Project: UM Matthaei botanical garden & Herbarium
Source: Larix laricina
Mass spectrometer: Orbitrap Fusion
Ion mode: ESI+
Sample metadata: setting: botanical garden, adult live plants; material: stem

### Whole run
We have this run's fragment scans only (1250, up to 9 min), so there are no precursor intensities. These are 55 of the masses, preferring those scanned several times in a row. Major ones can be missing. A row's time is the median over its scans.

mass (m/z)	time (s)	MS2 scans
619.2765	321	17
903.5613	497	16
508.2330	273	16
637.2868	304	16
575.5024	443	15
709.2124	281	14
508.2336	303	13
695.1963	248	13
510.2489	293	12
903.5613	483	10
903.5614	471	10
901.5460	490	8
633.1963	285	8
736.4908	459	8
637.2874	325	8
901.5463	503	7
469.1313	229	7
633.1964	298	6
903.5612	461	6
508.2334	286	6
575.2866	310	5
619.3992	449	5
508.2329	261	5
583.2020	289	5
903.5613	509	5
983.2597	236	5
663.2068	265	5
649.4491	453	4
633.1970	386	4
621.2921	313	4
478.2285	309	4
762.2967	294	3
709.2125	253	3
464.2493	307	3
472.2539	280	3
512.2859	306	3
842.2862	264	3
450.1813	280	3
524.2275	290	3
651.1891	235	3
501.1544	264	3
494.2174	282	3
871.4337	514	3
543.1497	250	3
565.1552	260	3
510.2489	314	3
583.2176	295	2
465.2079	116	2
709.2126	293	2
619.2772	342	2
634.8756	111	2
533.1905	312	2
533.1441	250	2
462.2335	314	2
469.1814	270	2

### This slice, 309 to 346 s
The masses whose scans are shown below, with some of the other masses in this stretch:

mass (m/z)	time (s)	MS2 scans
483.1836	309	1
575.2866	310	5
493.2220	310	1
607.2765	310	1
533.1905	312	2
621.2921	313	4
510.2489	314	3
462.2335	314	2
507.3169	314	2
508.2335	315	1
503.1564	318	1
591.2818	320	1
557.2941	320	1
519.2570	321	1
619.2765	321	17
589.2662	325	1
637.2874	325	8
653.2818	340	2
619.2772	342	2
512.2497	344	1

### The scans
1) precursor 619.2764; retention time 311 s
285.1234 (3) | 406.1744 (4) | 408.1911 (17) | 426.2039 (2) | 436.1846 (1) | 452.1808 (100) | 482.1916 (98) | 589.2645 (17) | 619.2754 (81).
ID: C33H39N4O8+; most likely C33H38N4O8 as [M+H]+. No structure assigned. Confidence 0.75.
Annotated peaks:
m/z 408.1911 C23H26N3O4+
m/z 452.1808 C24H26N3O6+
m/z 482.1916 C25H28N3O7+
m/z 589.2645 C32H37N4O7+
m/z 619.2754 C33H39N4O8+ (precursor)

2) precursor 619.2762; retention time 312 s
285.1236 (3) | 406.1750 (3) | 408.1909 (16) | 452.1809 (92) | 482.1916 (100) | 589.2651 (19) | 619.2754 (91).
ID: C33H39N4O8+; most likely C33H38N4O8 as [M+H]+. No structure assigned. Confidence 0.75.
Annotated peaks:
m/z 408.1909 C23H26N3O4+
m/z 452.1809 C24H26N3O6+
m/z 482.1916 C25H28N3O7+
m/z 589.2651 C32H37N4O7+
m/z 619.2754 C33H39N4O8+ (precursor)

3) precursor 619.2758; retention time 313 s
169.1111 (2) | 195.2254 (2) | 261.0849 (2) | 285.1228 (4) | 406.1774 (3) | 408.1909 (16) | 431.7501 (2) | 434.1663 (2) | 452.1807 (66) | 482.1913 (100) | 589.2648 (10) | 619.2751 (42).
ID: C33H39N4O8+; most likely C33H38N4O8 as [M+H]+. No structure assigned. Confidence 0.75.
Annotated peaks:
m/z 285.1228 C16H17N2O3+
m/z 408.1909 C23H26N3O4+
m/z 452.1807 C24H26N3O6+
m/z 482.1913 C25H28N3O7+
m/z 589.2648 C32H37N4O7+
m/z 619.2751 C33H39N4O8+ (precursor)

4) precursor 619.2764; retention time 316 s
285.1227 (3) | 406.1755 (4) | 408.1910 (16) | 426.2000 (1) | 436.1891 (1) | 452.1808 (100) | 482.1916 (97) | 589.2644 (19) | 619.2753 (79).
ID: C33H39N4O8+; most likely C33H38N4O8 as [M+H]+. No structure assigned. Confidence 0.75.
Annotated peaks:
m/z 408.1910 C23H26N3O4+
m/z 452.1808 C24H26N3O6+
m/z 482.1916 C25H28N3O7+
m/z 589.2644 C32H37N4O7+
m/z 619.2753 C33H39N4O8+ (precursor)

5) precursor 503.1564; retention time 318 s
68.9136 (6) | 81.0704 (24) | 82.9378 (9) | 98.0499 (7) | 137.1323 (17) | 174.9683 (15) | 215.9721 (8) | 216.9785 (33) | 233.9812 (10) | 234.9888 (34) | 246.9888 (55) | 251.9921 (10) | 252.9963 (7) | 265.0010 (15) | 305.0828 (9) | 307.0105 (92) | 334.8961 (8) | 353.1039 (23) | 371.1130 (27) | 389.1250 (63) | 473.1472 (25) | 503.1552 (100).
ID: C25H27O11+; most likely C25H26O11 as [M+H]+. No structure assigned. This scan alone may not settle the call. Confidence 0.82.
Possible structures for C25H26O11 [M+H]+ (probability):
O=C(C=Cc1ccc(O)cc1)OC1CC(O)(C(=O)O)CC(OC(=O)CCc2ccc(O)c(O)c2)C1O (in silico) (0.05)
O=C(C=Cc1ccc(O)cc1)OC1C(O)CC(O)(C(=O)O)CC1OC(=O)CCc1ccc(O)c(O)c1 (in silico) (0.03)
O=C(C=Cc1ccc(O)cc1)OC1(C(=O)O)CC(O)C(O)C(OC(=O)CCc2ccc(O)c(O)c2)C1 (in silico) (0.03)
none of these (0.89)
Annotated peaks:
m/z 81.0704 C6H9+
m/z 137.1323 C10H17+
m/z 353.1039 C20H17O6+
m/z 371.1130 C20H19O7+
m/z 389.1250 C20H21O8+
m/z 473.1472 C24H25O10+
m/z 503.1552 C25H27O11+ (precursor)

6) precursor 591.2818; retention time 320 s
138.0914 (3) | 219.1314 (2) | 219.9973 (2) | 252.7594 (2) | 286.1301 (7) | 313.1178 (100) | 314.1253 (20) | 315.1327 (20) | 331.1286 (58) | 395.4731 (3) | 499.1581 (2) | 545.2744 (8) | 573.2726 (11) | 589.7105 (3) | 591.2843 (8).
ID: C32H39N4O7+; most likely C32H38N4O7 as [M+H]+. No structure assigned. This scan alone may not settle the call. Confidence 0.86.
Annotated peaks:
m/z 286.1301 C13H20NO6+
m/z 313.1178 C17H17N2O4+
m/z 314.1253 C14H20NO7+
m/z 315.1327 C17H19N2O4+
m/z 331.1286 C17H19N2O5+
m/z 545.2744 C31H37N4O5+
m/z 573.2726 C32H37N4O6+
m/z 591.2843 C32H39N4O7+ (precursor)

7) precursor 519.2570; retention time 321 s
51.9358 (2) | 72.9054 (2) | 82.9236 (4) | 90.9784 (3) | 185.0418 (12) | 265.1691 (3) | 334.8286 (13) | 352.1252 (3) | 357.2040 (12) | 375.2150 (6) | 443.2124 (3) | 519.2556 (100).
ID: Best ion formula, uncertain: C26H40NaO9+. Confidence 0.83.
Possible structures for C26H40O9 [M+Na]+ (probability):
Paniculoside II, C=C1C2CC(O)C3C4(C)CCCC(C)(C(=O)OC5OC(CO)C(O)C(O)C5O)C4CCC3(C2)C1O (0.20)
CC1(C)C(=O)C=C2CCC3C(C)(C(=O)OC4OC(CO)C(O)C(O)C4O)CCCC3(C)C2CC1O (0.09)
C=C1C2CCC3(O)C4(C)CCCC(C)(C(=O)OC5OC(CO)C(O)C(O)C5O)C4CCC3(C2)C1O (0.04)
none of these (0.67)
Annotated peaks:
m/z 90.9784 C3NaO2+
m/z 185.0418 C6H10NaO5+
m/z 357.2040 C20H30NaO4+
m/z 519.2556 C26H40NaO9+ (precursor)

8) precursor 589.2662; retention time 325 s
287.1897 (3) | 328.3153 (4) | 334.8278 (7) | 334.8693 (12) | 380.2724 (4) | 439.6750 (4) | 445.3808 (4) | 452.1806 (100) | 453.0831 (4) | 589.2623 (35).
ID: C32H37N4O7+; most likely C32H36N4O7 as [M+H]+. No structure assigned. This scan alone may not settle the call. Confidence 0.70.
Annotated peaks:
m/z 452.1806 C24H26N3O6+
m/z 589.2623 C32H37N4O7+ (precursor)

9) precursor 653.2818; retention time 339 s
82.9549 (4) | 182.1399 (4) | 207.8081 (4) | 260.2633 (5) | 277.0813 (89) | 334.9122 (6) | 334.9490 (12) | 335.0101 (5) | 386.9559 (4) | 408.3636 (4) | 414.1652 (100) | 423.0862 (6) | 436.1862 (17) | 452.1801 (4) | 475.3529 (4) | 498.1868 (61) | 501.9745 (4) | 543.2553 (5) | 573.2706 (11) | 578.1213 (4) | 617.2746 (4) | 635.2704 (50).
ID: Best ion formula, uncertain: C33H41N4O10+. This ion alone may not settle the call. Confidence 0.53.
Annotated peaks:
m/z 277.0813 C13H13N2O5+
m/z 414.1652 C21H24N3O6+
m/z 436.1862 C24H26N3O5+
m/z 498.1868 C25H28N3O8+
m/z 635.2704 C33H39N4O9+

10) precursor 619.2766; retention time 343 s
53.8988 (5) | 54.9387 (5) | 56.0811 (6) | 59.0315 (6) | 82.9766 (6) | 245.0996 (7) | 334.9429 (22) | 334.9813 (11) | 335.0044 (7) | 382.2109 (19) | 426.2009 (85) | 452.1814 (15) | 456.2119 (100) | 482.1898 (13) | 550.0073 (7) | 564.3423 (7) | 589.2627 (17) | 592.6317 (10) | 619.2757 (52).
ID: C33H39N4O8+; most likely C33H38N4O8 as [M+H]+. No structure assigned. This scan alone may not settle the call. Confidence 0.72.
Annotated peaks:
m/z 452.1814 C24H26N3O6+
m/z 456.2119 C24H30N3O6+
m/z 619.2757 C33H39N4O8+ (precursor)

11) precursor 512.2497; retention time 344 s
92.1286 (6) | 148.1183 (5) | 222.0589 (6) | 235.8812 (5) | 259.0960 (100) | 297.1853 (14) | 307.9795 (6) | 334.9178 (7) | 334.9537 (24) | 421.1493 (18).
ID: Best ion formula, uncertain: C25H38NO10+. Confidence 0.54.
Annotated peaks:
m/z 259.0960 C15H15O4+
m/z 297.1853 C20H25O2+

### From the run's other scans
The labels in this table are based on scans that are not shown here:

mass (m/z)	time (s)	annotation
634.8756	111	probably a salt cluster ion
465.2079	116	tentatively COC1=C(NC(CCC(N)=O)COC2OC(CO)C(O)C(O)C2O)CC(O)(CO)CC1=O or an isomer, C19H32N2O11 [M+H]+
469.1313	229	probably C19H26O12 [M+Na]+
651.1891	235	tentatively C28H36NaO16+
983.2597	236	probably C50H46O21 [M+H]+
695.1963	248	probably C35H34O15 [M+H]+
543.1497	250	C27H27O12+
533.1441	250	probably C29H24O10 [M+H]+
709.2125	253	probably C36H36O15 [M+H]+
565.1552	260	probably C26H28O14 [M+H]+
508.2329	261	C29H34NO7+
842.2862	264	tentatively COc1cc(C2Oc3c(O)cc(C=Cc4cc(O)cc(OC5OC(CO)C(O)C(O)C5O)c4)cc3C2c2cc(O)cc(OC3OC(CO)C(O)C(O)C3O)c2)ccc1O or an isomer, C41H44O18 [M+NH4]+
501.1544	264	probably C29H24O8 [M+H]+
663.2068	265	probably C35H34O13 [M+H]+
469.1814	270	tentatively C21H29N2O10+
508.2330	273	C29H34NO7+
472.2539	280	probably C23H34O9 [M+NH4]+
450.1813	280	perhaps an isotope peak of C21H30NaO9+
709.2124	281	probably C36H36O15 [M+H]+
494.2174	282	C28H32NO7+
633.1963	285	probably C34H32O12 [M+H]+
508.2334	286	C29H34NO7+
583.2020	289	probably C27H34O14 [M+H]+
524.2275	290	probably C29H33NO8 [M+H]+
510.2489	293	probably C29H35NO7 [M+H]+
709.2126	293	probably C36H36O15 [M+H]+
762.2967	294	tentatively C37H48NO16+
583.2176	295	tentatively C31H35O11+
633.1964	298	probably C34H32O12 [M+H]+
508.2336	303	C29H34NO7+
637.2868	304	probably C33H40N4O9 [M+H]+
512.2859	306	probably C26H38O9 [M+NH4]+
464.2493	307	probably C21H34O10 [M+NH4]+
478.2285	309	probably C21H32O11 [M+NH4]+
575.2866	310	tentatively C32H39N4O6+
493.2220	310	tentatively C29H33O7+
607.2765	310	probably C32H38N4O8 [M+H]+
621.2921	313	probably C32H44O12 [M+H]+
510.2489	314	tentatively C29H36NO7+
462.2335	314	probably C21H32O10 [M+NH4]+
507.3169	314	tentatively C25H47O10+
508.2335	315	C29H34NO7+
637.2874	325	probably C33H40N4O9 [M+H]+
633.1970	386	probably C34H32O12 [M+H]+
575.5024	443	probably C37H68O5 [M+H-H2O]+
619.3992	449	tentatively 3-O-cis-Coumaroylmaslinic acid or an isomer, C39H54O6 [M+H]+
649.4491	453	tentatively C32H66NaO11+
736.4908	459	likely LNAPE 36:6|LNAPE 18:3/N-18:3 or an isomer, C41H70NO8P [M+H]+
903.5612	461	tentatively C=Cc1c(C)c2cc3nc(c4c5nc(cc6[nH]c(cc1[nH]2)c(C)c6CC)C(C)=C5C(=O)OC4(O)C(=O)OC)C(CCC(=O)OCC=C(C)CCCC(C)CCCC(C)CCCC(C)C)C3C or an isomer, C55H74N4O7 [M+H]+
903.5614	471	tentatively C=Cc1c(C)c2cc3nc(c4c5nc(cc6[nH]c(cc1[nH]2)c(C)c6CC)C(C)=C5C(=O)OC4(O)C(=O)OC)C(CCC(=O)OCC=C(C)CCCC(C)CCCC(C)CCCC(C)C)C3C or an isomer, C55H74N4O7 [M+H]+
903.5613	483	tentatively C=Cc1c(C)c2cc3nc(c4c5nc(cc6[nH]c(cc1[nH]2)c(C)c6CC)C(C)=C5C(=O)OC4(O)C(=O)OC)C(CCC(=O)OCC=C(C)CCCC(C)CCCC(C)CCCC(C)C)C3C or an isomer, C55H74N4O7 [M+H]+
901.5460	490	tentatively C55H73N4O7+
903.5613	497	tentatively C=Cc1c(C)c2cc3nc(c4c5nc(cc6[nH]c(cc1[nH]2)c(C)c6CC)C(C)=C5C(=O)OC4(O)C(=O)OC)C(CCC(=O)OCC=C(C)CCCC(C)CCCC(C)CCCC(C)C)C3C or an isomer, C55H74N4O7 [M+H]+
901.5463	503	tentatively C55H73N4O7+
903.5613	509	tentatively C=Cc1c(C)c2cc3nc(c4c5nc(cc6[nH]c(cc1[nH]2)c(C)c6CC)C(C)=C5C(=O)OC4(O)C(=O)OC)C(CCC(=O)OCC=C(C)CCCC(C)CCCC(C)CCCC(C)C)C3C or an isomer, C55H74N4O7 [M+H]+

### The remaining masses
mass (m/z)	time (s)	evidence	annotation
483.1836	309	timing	probably [M+Na]+ of the molecule that gives 478.2285 (C21H32O11)
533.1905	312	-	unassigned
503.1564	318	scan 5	probably C25H26O11 [M+H]+
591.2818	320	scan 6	probably C32H38N4O7 [M+H]+
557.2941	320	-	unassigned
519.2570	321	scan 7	tentatively C26H40NaO9+
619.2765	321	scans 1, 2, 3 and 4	probably C33H38N4O8 [M+H]+
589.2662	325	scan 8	probably C32H36N4O7 [M+H]+
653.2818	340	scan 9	tentatively C33H41N4O10+
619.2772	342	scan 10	probably C33H38N4O8 [M+H]+
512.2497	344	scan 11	tentatively C25H38NO10+
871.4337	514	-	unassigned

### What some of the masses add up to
- At 309 s, 2 masses probably come from one molecule, C21H32O11: 478.2285 [M+NH4]+ and 483.1836 [M+Na]+.